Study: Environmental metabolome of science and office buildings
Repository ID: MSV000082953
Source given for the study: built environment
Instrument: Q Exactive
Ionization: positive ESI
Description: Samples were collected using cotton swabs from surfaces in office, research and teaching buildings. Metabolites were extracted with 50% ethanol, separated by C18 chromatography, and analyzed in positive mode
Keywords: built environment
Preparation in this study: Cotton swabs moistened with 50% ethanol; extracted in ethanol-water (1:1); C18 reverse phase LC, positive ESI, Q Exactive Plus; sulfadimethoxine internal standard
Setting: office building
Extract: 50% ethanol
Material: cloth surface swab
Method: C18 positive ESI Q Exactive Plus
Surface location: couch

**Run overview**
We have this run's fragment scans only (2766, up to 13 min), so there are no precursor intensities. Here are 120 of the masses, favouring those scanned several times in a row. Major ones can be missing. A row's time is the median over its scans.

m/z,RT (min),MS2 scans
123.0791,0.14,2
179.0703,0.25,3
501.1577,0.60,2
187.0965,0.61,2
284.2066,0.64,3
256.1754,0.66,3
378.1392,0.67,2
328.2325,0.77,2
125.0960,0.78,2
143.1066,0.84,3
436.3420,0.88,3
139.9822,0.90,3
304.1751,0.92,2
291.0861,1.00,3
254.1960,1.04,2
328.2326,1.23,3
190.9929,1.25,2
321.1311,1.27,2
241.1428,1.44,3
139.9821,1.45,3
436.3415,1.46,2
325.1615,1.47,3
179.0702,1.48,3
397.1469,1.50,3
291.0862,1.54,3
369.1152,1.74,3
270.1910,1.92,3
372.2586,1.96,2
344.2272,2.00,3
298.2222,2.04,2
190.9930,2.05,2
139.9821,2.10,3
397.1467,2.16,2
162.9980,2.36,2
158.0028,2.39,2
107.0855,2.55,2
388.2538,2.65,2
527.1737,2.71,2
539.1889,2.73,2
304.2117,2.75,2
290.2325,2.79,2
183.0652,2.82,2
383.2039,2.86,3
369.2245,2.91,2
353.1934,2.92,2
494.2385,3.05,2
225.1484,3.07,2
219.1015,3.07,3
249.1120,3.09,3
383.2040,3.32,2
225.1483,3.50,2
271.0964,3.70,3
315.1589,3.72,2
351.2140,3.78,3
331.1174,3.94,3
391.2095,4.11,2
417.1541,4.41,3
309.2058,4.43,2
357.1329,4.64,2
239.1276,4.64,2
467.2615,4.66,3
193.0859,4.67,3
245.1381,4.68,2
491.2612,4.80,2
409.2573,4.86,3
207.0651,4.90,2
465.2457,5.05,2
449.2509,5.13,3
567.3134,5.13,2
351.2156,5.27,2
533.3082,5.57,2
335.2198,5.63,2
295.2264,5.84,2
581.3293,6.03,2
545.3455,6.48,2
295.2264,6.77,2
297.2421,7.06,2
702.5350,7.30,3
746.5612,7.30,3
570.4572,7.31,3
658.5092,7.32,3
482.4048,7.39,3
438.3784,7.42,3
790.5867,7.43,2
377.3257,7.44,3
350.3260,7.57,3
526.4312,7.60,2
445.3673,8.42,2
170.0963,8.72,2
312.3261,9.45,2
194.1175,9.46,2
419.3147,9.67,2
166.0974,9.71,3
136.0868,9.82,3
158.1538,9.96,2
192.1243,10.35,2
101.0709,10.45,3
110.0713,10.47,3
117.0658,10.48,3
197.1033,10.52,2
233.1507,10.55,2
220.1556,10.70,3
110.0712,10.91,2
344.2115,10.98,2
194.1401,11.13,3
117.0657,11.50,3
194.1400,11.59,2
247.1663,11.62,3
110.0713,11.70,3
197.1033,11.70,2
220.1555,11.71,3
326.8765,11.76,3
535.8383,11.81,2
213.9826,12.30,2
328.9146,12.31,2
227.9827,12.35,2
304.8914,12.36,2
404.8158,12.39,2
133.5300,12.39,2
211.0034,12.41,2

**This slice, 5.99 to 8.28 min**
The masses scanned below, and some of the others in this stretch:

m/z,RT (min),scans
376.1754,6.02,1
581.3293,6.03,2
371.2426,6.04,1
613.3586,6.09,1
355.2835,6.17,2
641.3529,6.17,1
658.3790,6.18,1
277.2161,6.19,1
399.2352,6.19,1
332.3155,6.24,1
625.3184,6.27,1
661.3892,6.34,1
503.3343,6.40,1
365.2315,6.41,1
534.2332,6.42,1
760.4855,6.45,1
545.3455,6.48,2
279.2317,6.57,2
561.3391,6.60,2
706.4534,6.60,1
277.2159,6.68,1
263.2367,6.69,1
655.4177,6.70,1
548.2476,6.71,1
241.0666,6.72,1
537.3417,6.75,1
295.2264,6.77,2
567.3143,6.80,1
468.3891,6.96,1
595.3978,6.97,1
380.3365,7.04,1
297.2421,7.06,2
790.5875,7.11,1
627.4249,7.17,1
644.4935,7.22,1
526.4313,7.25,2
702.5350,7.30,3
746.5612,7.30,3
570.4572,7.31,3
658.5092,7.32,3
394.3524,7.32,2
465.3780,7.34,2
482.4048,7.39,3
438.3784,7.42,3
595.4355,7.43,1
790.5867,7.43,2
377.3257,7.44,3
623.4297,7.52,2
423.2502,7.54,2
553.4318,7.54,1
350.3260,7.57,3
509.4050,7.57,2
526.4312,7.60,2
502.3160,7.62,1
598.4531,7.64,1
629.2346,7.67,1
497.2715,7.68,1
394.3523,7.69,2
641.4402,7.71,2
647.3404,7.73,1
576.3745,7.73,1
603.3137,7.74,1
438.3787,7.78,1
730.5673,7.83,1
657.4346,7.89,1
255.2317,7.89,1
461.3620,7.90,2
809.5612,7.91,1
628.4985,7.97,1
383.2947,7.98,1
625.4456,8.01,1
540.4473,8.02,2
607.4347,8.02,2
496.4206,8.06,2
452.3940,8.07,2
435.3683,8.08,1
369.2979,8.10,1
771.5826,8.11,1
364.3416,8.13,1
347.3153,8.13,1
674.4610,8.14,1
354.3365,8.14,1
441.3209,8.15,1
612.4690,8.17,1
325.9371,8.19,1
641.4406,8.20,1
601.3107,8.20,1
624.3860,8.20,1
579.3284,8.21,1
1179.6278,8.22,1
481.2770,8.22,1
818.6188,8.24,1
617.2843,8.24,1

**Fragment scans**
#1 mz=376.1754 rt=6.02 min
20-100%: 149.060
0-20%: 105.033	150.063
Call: Triethylene glycol dibenzoate, O=C(OCCOCCOCCOC(=O)c1ccccc1)c1ccccc1; C20H22O6, [M+NH4]+. No standard was run. Class: Benzene and substituted derivatives.
Peak formulas, by exact mass:
  m/z 149.060 C9H9O2+ (piece *CCOC(=O)c1ccccc1)
  m/z 105.033 C7H5O+ benzoyl
Structure candidates for C20H22O6 [M+NH4]+, most likely first:
  Triethylene glycol dibenzoate, O=C(OCCOCCOCCOC(=O)c1ccccc1)c1ccccc1: 97%
  other: 3%

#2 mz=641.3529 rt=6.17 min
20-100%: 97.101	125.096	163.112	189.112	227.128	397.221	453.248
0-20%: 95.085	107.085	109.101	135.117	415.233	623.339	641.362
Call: Ion formula C33H53O12+; adduct and structure open.
Peak formulas, by exact mass:
  m/z 453.248 C24H37O8+
  m/z 415.233 C21H35O8+
  m/z 397.221 C21H33O7+
  m/z 227.128 C12H19O4+
  m/z 189.112 C9H17O4+
  m/z 163.112 C11H15O+
  m/z 135.117 C10H15+
  m/z 125.096 C8H13O+
  m/z 109.101 C8H13+
  m/z 107.085 C8H11+
  m/z 97.101 C7H13+
  m/z 95.085 C7H11+

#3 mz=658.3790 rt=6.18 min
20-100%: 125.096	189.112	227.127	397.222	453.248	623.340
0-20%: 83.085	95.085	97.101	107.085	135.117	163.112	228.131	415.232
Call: Ion formula C33H56NO12+; adduct and structure open. This ion alone may not settle the call.
Peak formulas, by exact mass:
  m/z 453.248 C24H37O8+
  m/z 415.232 C21H35O8+
  m/z 397.222 C21H33O7+
  m/z 227.127 C12H19O4+
  m/z 189.112 C9H17O4+
  m/z 163.112 C11H15O+
  m/z 135.117 C10H15+
  m/z 125.096 C8H13O+
  m/z 107.085 C8H11+
  m/z 97.101 C7H13+
  m/z 95.085 C7H11+
  m/z 83.085 C6H11+

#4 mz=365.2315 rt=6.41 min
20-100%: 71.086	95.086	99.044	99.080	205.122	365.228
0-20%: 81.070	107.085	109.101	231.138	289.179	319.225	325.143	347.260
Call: The ion is best explained as C21H33O5+.
Peak formulas, by exact mass:
  m/z 365.228 precursor
  m/z 289.179 C18H25O3+ (C3H8O2 lost)
  m/z 231.138 C15H19O2+
  m/z 205.122 C13H17O2+
  m/z 109.101 C8H13+
  m/z 107.085 C8H11+
  m/z 99.080 C6H11O+
  m/z 99.044 C5H7O2+
  m/z 95.086 C7H11+
  m/z 81.070 C6H9+
  m/z 71.086 C5H11+

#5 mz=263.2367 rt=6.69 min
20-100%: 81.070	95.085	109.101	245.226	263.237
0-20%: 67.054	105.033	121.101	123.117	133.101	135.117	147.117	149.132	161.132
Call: Ion formula C18H31O+; adduct and structure open.
Peak formulas, by exact mass:
  m/z 263.237 precursor
  m/z 245.226 C18H29+ (H2O lost)
  m/z 161.132 C12H17+
  m/z 149.132 C11H17+
  m/z 147.117 C11H15+
  m/z 135.117 C10H15+
  m/z 133.101 C10H13+
  m/z 123.117 C9H15+
  m/z 121.101 C9H13+
  m/z 109.101 C8H13+
  m/z 95.085 C7H11+
  m/z 81.070 C6H9+
  m/z 67.054 C5H7+

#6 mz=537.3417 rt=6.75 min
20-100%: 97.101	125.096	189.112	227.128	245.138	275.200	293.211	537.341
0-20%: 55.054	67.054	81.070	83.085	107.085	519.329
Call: Best ion formula, uncertain: C30H49O8+. This ion alone may not settle the call.
Peak formulas, by exact mass:
  m/z 537.341 precursor
  m/z 293.211 C18H29O3+
  m/z 275.200 C18H27O2+
  m/z 245.138 C12H21O5+
  m/z 227.128 C12H19O4+
  m/z 189.112 C9H17O4+
  m/z 125.096 C8H13O+
  m/z 107.085 C8H11+
  m/z 97.101 C7H13+
  m/z 83.085 C6H11+
  m/z 81.070 C6H9+
  m/z 67.054 C5H7+
  m/z 55.054 C4H7+

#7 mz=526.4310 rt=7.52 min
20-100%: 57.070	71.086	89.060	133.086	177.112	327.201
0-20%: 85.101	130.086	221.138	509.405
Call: Tentatively CCCCCCCCCCCCCOCCOCCOCCOCCOCCOCCOCCO or a related isomer (C27H56O8, [M+NH4]+).
Peak formulas, by exact mass:
  m/z 509.405 C27H57O8+ (NH3 lost)
  m/z 327.201 C14H31O8+
  m/z 85.101 C6H13+
  m/z 71.086 C5H11+
  m/z 57.070 C4H9+

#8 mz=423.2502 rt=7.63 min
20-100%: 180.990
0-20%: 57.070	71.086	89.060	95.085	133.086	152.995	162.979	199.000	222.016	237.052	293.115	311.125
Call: Best ion formula, uncertain: C20H40O7P+.
Peak formulas, by exact mass:
  m/z 311.125 C12H24O7P+
  m/z 293.115 C12H22O6P+
  m/z 237.052 C8H14O6P+
  m/z 199.000 C4H8O7P+
  m/z 180.990 C4H6O6P+
  m/z 162.979 C4H4O5P+
  m/z 152.995 C3H6O5P+
  m/z 133.086 C6H13O3+
  m/z 95.085 C7H11+
  m/z 89.060 C4H9O2+
  m/z 71.086 C5H11+
  m/z 57.070 C4H9+
Structure candidates for C20H39O7P [M+H]+, most likely first:
  (1,4-dioctoxy-1,4-dioxobutan-2-yl)phosphonic acid, CCCCCCCCOC(=O)CC(C(=O)OCCCCCCCC)P(=O)(O)O: 13%
  dibutyl 2-dibutoxyphosphorylbutanedioate, CCCCOC(=O)CC(C(=O)OCCCC)P(=O)(OCCCC)OCCCC: 9%
  other: 78%

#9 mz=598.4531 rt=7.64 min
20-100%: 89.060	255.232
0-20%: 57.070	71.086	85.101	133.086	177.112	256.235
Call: Likely CCCCCCCCCCCCCC(=O)OCCOCCOCCOCCOCCOCCOCCOCCO or a close isomer (C30H60O10, [M+NH4]+).
Peak formulas, by exact mass:
  m/z 255.232 C16H31O2+
  m/z 177.112 C8H17O4+
  m/z 133.086 C6H13O3+
  m/z 89.060 C4H9O2+
  m/z 85.101 C6H13+
  m/z 71.086 C5H11+
  m/z 57.070 C4H9+

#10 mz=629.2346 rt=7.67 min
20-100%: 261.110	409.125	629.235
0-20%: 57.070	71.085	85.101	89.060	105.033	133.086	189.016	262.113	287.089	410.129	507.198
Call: Likely formula C34H38O10 ([M+Na]+, ion C34H38NaO10+).
Peak formulas, by exact mass:
  m/z 629.235 precursor
  m/z 507.198 C27H32NaO8+
  m/z 409.125 C21H22NaO7+
  m/z 287.089 C14H16NaO5+
  m/z 261.110 C13H18NaO4+
  m/z 189.016 C8H6NaO4+
  m/z 105.033 C7H5O+
  m/z 85.101 C6H13+
  m/z 71.085 C5H11+
  m/z 57.070 C4H9+

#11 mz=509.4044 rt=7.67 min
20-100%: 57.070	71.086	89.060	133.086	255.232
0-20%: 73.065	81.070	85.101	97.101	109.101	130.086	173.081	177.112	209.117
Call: Elutes with scan 7, and the two masses fit one molecule, C27H56O8, as [M+NH4]+ there and [M+H]+ here. So this ion is probably C27H57O8+.
Peak formulas, by exact mass:
  m/z 255.232 C16H31O2+
  m/z 209.117 C12H17O3+
  m/z 173.081 C8H13O4+
  m/z 109.101 C8H13+
  m/z 97.101 C7H13+
  m/z 85.101 C6H13+
  m/z 81.070 C6H9+
  m/z 73.065 C4H9O+
  m/z 71.086 C5H11+
  m/z 57.070 C4H9+
Structure candidates for C27H56O8 [M+H]+, most likely first:
  CCCCCCCCCCCCCOCCOCCOCCOCCOCCOCCOCCO: 14%
  CCCCCCCCCCCC(C)OCCOCCOCCOCCOCCOCCOCCO (in silico): 6%
  CC(C)CCCCCCCCCCOCCOCCOCCOCCOCCOCCOCCO: 3%
  other: 77%

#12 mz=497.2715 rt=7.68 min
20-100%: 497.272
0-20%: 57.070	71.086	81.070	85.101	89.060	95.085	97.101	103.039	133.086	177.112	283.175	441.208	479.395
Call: Likely formula C24H42O9 ([M+Na]+, ion C24H42NaO9+). A better scan would help confirm this.
Peak formulas, by exact mass:
  m/z 497.272 precursor
  m/z 441.208 C20H34NaO9+ (C4H8 lost)
  m/z 283.175 C12H27O7+
  m/z 177.112 C8H17O4+
  m/z 133.086 C6H13O3+
  m/z 103.039 C4H7O3+
  m/z 97.101 C7H13+
  m/z 95.085 C7H11+
  m/z 89.060 C4H9O2+
  m/z 85.101 C6H13+
  m/z 81.070 C6H9+
  m/z 71.086 C5H11+
  m/z 57.070 C4H9+

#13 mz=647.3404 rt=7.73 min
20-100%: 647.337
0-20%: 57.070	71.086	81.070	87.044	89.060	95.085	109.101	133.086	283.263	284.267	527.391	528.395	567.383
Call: Losses from the precursor: SO3 to 567.383. Small ions: 133.086 C6H13O3+, 109.101 C8H13+, 95.085 C7H11+, 89.060 C4H9O2+, 87.044 C4H7O2+, 81.070 C6H9+, 71.086 C5H11+, 57.070 C4H9+. Often a marker: 133.086 (polyethylene glycol unit), 89.060 (polyethylene glycol unit); isomers are possible. No confident formula. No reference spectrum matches.

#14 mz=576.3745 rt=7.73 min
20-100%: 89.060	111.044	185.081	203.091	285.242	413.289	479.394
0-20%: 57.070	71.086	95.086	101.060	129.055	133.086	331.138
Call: Best ion formula, uncertain: C29H54NO10+.
Peak formulas, by exact mass:
  m/z 413.289 C23H41O6+
  m/z 331.138 C15H23O8+
  m/z 285.242 C17H33O3+
  m/z 203.091 C9H15O5+
  m/z 185.081 C9H13O4+
  m/z 133.086 C6H13O3+
  m/z 129.055 C6H9O3+
  m/z 111.044 C6H7O2+
  m/z 101.060 C5H9O2+
  m/z 95.086 C7H11+
  m/z 89.060 C4H9O2+
  m/z 71.086 C5H11+
  m/z 57.070 C4H9+

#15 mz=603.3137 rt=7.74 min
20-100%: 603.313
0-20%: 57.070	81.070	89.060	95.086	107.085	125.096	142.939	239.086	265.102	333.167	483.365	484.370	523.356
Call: Losses from the precursor: SO3 to 523.356. Small ions: 125.096 C8H13O+, 107.085 C8H11+, 95.086 C7H11+, 89.060 C4H9O2+, 81.070 C6H9+, 57.070 C4H9+. No confident formula. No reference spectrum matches.

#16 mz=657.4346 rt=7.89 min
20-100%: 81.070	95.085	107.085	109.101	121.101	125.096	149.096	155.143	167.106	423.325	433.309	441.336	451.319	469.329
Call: Formula only (level 4): C39H60O8, [M+H]+.
Peak formulas, by exact mass:
  m/z 469.329 C30H45O4+
  m/z 451.319 C30H43O3+
  m/z 441.336 C29H45O3+
  m/z 433.309 C30H41O2+
  m/z 423.325 C29H43O2+
  m/z 167.106 C10H15O2+
  m/z 155.143 C10H19O+
  m/z 149.096 C10H13O+
  m/z 125.096 C8H13O+
  m/z 121.101 C9H13+
  m/z 109.101 C8H13+
  m/z 107.085 C8H11+
  m/z 95.085 C7H11+
  m/z 81.070 C6H9+

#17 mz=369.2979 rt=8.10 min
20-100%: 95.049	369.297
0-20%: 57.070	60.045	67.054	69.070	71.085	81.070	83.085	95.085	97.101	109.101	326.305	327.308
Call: Tentatively 2-[2-(2-tetradecoxyethoxy)ethoxy]ethanol, CCCCCCCCCCCCCCOCCOCCOCCO or a related isomer (C20H42O4, [M+Na]+). This ion alone may not settle the call.
Peak formulas, by exact mass:
  m/z 369.297 precursor
  m/z 109.101 C8H13+
  m/z 97.101 C7H13+
  m/z 95.085 C7H11+
  m/z 95.049 C6H7O+
  m/z 83.085 C6H11+
  m/z 81.070 C6H9+
  m/z 71.085 C5H11+
  m/z 69.070 C5H9+
  m/z 67.054 C5H7+
  m/z 57.070 C4H9+

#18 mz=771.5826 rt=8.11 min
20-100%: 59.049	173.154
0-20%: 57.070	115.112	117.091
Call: Best ion formula, uncertain: C40H83O13+. This ion alone may not settle the call.
Peak formulas, by exact mass:
  m/z 173.154 C10H21O2+
  m/z 117.091 C6H13O2+
  m/z 115.112 C7H15O+
  m/z 59.049 C3H7O+
  m/z 57.070 C4H9+

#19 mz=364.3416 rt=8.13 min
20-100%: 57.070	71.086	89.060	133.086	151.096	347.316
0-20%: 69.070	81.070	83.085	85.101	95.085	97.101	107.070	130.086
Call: Elutes with scan 17, and the two masses fit one molecule, C20H42O4, as [M+Na]+ there and [M+NH4]+ here. Tentatively 2-[2-(2-tetradecoxyethoxy)ethoxy]ethanol, CCCCCCCCCCCCCCOCCOCCOCCO or a related isomer (C20H42O4, [M+NH4]+). Class: Organooxygen compounds.
Peak formulas, by exact mass:
  m/z 347.316 C20H43O4+ (NH3 lost)
  m/z 151.096 C6H15O4+
  m/z 107.070 C4H11O3+
  m/z 97.101 C7H13+
  m/z 95.085 C7H11+
  m/z 85.101 C6H13+
  m/z 83.085 C6H11+
  m/z 81.070 C6H9+
  m/z 71.086 C5H11+
  m/z 69.070 C5H9+
  m/z 57.070 C4H9+

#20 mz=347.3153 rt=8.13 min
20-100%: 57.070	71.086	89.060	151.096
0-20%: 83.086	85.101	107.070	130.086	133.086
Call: Elutes with scan 17, and together they fit one molecule, C20H42O4, as [M+Na]+ there and [M+H]+ here. Likely 2-[2-(2-tetradecoxyethoxy)ethoxy]ethanol, CCCCCCCCCCCCCCOCCOCCOCCO or a close isomer (C20H42O4, [M+H]+). Class: Organooxygen compounds.
Peak formulas, by exact mass:
  m/z 151.096 C6H15O4+
  m/z 107.070 C4H11O3+
  m/z 85.101 C6H13+
  m/z 83.086 C6H11+
  m/z 71.086 C5H11+
  m/z 57.070 C4H9+

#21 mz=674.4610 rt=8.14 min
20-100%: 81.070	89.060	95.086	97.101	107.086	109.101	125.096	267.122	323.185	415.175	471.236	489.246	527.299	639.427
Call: Best ion formula, uncertain: C39H64NO8+.
Peak formulas, by exact mass:
  m/z 639.427 C39H59O7+ (H2O + NH3 lost)
  m/z 323.185 C18H27O5+
  m/z 267.122 C14H19O5+
  m/z 125.096 C8H13O+
  m/z 109.101 C8H13+
  m/z 107.086 C8H11+
  m/z 97.101 C7H13+
  m/z 95.086 C7H11+
  m/z 81.070 C6H9+

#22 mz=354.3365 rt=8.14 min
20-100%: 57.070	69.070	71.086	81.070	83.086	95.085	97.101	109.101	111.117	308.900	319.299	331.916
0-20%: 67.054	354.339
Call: Ion formula C22H44NO2+; adduct and structure open.
Peak formulas, by exact mass:
  m/z 354.339 precursor
  m/z 319.299 C22H39O+ (H2O + NH3 lost)
  m/z 111.117 C8H15+
  m/z 109.101 C8H13+
  m/z 97.101 C7H13+
  m/z 95.085 C7H11+
  m/z 83.086 C6H11+
  m/z 81.070 C6H9+
  m/z 71.086 C5H11+
  m/z 69.070 C5H9+
  m/z 67.054 C5H7+
  m/z 57.070 C4H9+

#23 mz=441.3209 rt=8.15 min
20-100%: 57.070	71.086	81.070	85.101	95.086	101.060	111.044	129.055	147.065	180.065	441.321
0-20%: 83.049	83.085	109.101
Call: Best ion formula, uncertain: C25H45O6+.
Peak formulas, by exact mass:
  m/z 441.321 precursor
  m/z 147.065 C6H11O4+
  m/z 129.055 C6H9O3+
  m/z 111.044 C6H7O2+
  m/z 109.101 C8H13+
  m/z 101.060 C5H9O2+
  m/z 95.086 C7H11+
  m/z 85.101 C6H13+
  m/z 83.085 C6H11+
  m/z 83.049 C5H7O+
  m/z 81.070 C6H9+
  m/z 71.086 C5H11+
  m/z 57.070 C4H9+

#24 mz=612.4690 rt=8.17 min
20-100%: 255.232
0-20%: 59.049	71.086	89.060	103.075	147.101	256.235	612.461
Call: Likely formula C31H62O10 ([M+NH4]+, ion C31H66NO10+). Class: Fatty Acyls.
Peak formulas, by exact mass:
  m/z 612.461 precursor
  m/z 255.232 C16H31O2+
  m/z 147.101 C7H15O3+
  m/z 103.075 C5H11O2+
  m/z 89.060 C4H9O2+
  m/z 71.086 C5H11+
  m/z 59.049 C3H7O+
Structure candidates for C31H62O10 [M+NH4]+, most likely first:
  CCCCCCCCCCCCCC(=O)OCCOCCOCCOCCOCCOCCOCCOCCOC (in silico): 20%
  other: 80%

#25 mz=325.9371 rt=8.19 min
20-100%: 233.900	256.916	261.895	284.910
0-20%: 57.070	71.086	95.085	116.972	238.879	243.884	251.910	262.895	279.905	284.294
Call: Reads as inorganic or metal-containing ion.

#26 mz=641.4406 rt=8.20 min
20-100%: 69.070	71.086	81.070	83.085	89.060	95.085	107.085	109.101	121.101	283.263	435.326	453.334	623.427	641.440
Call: Best ion formula, uncertain: C39H61O7+.
Peak formulas, by exact mass:
  m/z 641.440 precursor
  m/z 435.326 C30H43O2+
  m/z 283.263 C18H35O2+
  m/z 121.101 C9H13+
  m/z 109.101 C8H13+
  m/z 107.085 C8H11+
  m/z 95.085 C7H11+
  m/z 83.085 C6H11+
  m/z 81.070 C6H9+
  m/z 71.086 C5H11+
  m/z 69.070 C5H9+

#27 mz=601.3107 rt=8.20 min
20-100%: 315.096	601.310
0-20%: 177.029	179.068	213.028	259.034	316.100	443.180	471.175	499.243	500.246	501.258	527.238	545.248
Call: Likely formula C28H51O10P ([M+Na]+, ion C28H51NaO10P+).
Peak formulas, by exact mass:
  m/z 601.310 precursor
  m/z 545.248 C24H43NaO10P+ (C4H8 lost)
  m/z 527.238 C24H41NaO9P+ (C4H10O lost)
  m/z 501.258 C23H43NaO8P+
  m/z 499.243 C23H41NaO8P+
  m/z 471.175 C20H33NaO9P+
  m/z 443.180 C19H33NaO8P+
  m/z 315.096 C12H21NaO6P+
  m/z 259.034 C8H13NaO6P+
  m/z 213.028 C7H11NaO4P+
  m/z 179.068 C8H12NaO3+
  m/z 177.029 C4H11NaO4P+

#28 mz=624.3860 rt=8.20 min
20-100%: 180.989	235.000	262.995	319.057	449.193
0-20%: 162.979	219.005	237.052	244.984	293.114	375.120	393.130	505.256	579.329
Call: Best ion formula, uncertain: C30H59NO10P+.
Peak formulas, by exact mass:
  m/z 579.329 C28H52O10P+ (C2H7N lost)
  m/z 319.057 C12H16O8P+
  m/z 293.114 C12H22O6P+
  m/z 262.995 C8H8O8P+
  m/z 244.984 C8H6O7P+
  m/z 237.052 C8H14O6P+
  m/z 235.000 C7H8O7P+
  m/z 219.005 C7H8O6P+
  m/z 180.989 C4H6O6P+
  m/z 162.979 C4H4O5P+

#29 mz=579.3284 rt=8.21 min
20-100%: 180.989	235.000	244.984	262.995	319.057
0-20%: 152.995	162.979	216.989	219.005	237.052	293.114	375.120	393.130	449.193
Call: Elutes with scan 27, and together they fit one molecule, C28H51O10P, as [M+Na]+ there and [M+H]+ here. The ion is then C28H52O10P+.
Peak formulas, by exact mass:
  m/z 449.193 C20H34O9P+
  m/z 393.130 C16H26O9P+
  m/z 293.114 C12H22O6P+
  m/z 262.995 C8H8O8P+
  m/z 244.984 C8H6O7P+
  m/z 237.052 C8H14O6P+
  m/z 235.000 C7H8O7P+
  m/z 219.005 C7H8O6P+
  m/z 216.989 C7H6O6P+
  m/z 180.989 C4H6O6P+
  m/z 162.979 C4H4O5P+
  m/z 152.995 C3H6O5P+
Structure candidates for C28H51O10P [M+H]+, most likely first:
  CCCCOC(=O)CC(C(=O)OCCCC)P(=O)(OCCCC)C(CC(=O)OCCCC)C(=O)OCCCC (in silico): 18%
  other: 82%

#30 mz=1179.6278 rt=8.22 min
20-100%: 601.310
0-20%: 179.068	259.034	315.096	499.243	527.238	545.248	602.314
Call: Elutes with scan 27, and the two masses fit one molecule, C28H51O10P, as [M+Na]+ there and [2M+Na]+ here. So this ion is probably C56H102NaO20P2+.

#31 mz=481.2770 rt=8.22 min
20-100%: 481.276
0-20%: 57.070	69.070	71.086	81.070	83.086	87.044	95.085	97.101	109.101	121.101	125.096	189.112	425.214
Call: Likely formula C24H42O8 ([M+Na]+, ion C24H42NaO8+). This ion alone may not settle the call.
Peak formulas, by exact mass:
  m/z 481.276 precursor
  m/z 425.214 C20H34NaO8+ (C4H8 lost)
  m/z 189.112 C9H17O4+
  m/z 125.096 C8H13O+
  m/z 121.101 C9H13+
  m/z 109.101 C8H13+
  m/z 97.101 C7H13+
  m/z 95.085 C7H11+
  m/z 87.044 C4H7O2+
  m/z 83.086 C6H11+
  m/z 81.070 C6H9+
  m/z 71.086 C5H11+
  m/z 69.070 C5H9+
  m/z 57.070 C4H9+

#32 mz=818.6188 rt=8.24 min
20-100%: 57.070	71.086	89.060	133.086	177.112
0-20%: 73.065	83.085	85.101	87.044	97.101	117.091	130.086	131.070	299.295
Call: Tentatively CCCCCCCCCCCCCCCOCCOCCOCCOCCOCCOCCOCCOCCOCCOCCOCCOCCOCCO or a related isomer (C41H84O14, [M+NH4]+).
Peak formulas, by exact mass:
  m/z 299.295 C19H39O2+
  m/z 177.112 C8H17O4+
  m/z 133.086 C6H13O3+
  m/z 131.070 C6H11O3+
  m/z 117.091 C6H13O2+
  m/z 97.101 C7H13+
  m/z 89.060 C4H9O2+
  m/z 87.044 C4H7O2+
  m/z 85.101 C6H13+
  m/z 83.085 C6H11+
  m/z 73.065 C4H9O+
  m/z 71.086 C5H11+
  m/z 57.070 C4H9+

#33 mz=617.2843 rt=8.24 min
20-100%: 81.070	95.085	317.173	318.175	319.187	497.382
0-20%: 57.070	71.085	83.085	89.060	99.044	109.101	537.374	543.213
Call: Appears at about the same time as scan 27, and together they fit one molecule, C28H51O10P, as [M+Na]+ there and [M+K]+ here. So this ion is probably C28H51KO10P+.
Peak formulas, by exact mass:
  m/z 109.101 C8H13+
  m/z 99.044 C5H7O2+
  m/z 95.085 C7H11+
  m/z 89.060 C4H9O2+
  m/z 83.085 C6H11+
  m/z 81.070 C6H9+
  m/z 71.085 C5H11+
  m/z 57.070 C4H9+

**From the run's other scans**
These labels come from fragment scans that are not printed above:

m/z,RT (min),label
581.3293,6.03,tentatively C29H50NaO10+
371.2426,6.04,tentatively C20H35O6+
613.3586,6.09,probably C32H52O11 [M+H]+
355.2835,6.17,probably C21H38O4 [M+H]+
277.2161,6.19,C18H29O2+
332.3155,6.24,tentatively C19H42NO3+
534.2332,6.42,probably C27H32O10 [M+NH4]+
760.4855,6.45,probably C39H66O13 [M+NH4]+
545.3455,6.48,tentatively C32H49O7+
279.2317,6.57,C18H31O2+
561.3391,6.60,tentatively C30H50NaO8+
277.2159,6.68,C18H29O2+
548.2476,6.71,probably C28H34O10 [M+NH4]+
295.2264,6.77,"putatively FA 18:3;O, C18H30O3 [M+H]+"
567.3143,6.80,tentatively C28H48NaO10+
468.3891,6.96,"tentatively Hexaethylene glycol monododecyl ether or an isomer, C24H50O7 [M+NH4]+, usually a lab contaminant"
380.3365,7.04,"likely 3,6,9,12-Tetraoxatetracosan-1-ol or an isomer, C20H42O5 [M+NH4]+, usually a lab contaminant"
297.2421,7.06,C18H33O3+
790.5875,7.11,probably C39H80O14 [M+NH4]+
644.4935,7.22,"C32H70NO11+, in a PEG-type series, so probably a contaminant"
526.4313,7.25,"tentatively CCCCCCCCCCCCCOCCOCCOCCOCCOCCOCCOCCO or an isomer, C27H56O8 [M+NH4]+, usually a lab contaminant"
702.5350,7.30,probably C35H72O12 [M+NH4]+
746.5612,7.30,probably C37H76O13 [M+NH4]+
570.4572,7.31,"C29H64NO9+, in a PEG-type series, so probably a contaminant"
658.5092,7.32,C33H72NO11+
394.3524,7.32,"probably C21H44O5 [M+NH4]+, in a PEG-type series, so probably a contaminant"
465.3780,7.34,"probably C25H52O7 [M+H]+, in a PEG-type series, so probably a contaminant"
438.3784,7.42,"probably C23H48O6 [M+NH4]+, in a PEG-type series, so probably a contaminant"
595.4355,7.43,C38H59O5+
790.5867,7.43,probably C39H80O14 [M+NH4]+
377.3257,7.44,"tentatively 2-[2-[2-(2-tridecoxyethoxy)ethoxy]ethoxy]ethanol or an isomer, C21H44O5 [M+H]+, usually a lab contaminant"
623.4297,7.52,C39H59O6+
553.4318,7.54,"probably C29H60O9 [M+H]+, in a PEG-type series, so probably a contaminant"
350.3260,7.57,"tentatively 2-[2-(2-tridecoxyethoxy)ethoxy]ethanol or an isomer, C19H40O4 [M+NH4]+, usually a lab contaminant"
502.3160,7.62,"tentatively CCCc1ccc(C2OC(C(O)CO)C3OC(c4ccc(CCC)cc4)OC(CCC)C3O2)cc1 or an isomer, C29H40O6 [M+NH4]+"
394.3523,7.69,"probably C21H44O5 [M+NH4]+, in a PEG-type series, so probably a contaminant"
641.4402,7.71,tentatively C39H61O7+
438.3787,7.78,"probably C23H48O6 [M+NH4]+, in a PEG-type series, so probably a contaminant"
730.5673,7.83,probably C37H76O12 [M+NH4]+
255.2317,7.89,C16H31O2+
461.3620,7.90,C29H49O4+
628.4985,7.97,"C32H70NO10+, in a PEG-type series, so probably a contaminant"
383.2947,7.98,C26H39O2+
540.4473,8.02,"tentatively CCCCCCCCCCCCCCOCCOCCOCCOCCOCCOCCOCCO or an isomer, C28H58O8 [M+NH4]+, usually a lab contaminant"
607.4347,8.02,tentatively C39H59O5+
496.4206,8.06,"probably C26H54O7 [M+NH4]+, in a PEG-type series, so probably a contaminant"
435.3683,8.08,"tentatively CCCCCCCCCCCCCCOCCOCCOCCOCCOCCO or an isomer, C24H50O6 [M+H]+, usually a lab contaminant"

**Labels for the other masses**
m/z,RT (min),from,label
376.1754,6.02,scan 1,"Triethylene glycol dibenzoate, C20H22O6 [M+NH4]+, usually a lab contaminant"
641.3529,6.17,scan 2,C33H53O12+
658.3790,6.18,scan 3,probably C33H56NO12+
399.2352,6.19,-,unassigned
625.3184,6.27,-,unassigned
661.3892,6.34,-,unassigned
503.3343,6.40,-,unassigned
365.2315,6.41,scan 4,C21H33O5+
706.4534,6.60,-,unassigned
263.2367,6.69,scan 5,C18H31O+
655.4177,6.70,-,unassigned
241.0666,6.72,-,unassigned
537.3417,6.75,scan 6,tentatively C30H49O8+
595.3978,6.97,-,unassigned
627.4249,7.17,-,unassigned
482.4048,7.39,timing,"probably [M+NH4]+ of the molecule that gives 465.3780 (C25H52O7), in a PEG-type series, so probably a contaminant"
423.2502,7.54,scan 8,tentatively C20H40O7P+
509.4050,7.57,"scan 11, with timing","probably [M+H]+ of the molecule that gives 526.4312 (tentatively CCCCCCCCCCCCCOCCOCCOCCOCCOCCOCCOCCO or an isomer), usually a lab contaminant"
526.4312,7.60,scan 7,"tentatively CCCCCCCCCCCCCOCCOCCOCCOCCOCCOCCOCCO or an isomer, C27H56O8 [M+NH4]+, usually a lab contaminant"
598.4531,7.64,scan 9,"likely CCCCCCCCCCCCCC(=O)OCCOCCOCCOCCOCCOCCOCCOCCO or an isomer, C30H60O10 [M+NH4]+, usually a lab contaminant"
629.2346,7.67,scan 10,probably C34H38O10 [M+Na]+
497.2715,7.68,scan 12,probably C24H42O9 [M+Na]+
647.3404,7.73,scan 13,unassigned
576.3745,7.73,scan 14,tentatively C29H54NO10+
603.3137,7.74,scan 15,unassigned
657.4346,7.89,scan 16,probably C39H60O8 [M+H]+
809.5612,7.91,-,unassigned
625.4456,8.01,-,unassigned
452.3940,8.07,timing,"probably [M+NH4]+ of the molecule that gives 435.3683 (tentatively CCCCCCCCCCCCCCOCCOCCOCCOCCOCCO or an isomer), usually a lab contaminant"
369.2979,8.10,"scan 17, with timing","probably [M+Na]+ of the molecule that gives 347.3153 (likely 2-[2-(2-tetradecoxyethoxy)ethoxy]ethanol or an isomer), usually a lab contaminant"
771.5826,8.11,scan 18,tentatively C40H83O13+
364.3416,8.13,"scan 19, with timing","probably [M+NH4]+ of the molecule that gives 347.3153 (likely 2-[2-(2-tetradecoxyethoxy)ethoxy]ethanol or an isomer), usually a lab contaminant"
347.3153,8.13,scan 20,"likely 2-[2-(2-tetradecoxyethoxy)ethoxy]ethanol or an isomer, C20H42O4 [M+H]+, usually a lab contaminant"
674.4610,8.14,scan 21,tentatively C39H64NO8+
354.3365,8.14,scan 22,C22H44NO2+
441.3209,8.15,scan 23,tentatively C25H45O6+
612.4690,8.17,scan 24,probably C31H62O10 [M+NH4]+
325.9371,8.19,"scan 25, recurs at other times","probably an inorganic or metal-containing ion (perhaps background, or a peak's tail)"
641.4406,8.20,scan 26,tentatively C39H61O7+
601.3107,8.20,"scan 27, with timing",probably [M+Na]+ of the molecule that gives 579.3284 (C28H51O10P)
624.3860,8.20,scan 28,tentatively C30H59NO10P+
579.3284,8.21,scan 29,probably C28H51O10P [M+H]+
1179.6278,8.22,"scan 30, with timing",probably [2M+Na]+ of the molecule that gives 579.3284 (C28H51O10P)
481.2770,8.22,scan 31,probably C24H42O8 [M+Na]+
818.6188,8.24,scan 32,"tentatively CCCCCCCCCCCCCCCOCCOCCOCCOCCOCCOCCOCCOCCOCCOCCOCCOCCOCCO or an isomer, C41H84O14 [M+NH4]+, usually a lab contaminant"
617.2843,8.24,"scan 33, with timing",probably [M+K]+ of the molecule that gives 579.3284 (C28H51O10P)

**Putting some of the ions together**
- At 7.34 min, 2 masses probably come from one molecule, C25H52O7, in a PEG-type series, so probably a contaminant: 465.3780 [M+H]+ and 482.4048 [M+NH4]+.
- At 7.60 min, 2 masses probably come from one molecule, tentatively CCCCCCCCCCCCCOCCOCCOCCOCCOCCOCCOCCO or an isomer (C27H56O8), usually a lab contaminant: 526.4312 [M+NH4]+ and 509.4050 [M+H]+.
- At 8.08 min, 2 masses probably come from one molecule, tentatively CCCCCCCCCCCCCCOCCOCCOCCOCCOCCO or an isomer (C24H50O6), usually a lab contaminant: 435.3683 [M+H]+ and 452.3940 [M+NH4]+.
- At 8.13 min, 3 masses probably come from one molecule, likely 2-[2-(2-tetradecoxyethoxy)ethoxy]ethanol or an isomer (C20H42O4), usually a lab contaminant: 347.3153 [M+H]+, 369.2979 [M+Na]+ and 364.3416 [M+NH4]+.
- At 8.21 min, 4 masses probably come from one molecule, C28H51O10P: 579.3284 [M+H]+, 601.3107 [M+Na]+, 617.2843 [M+K]+ and 1179.6278 [2M+Na]+.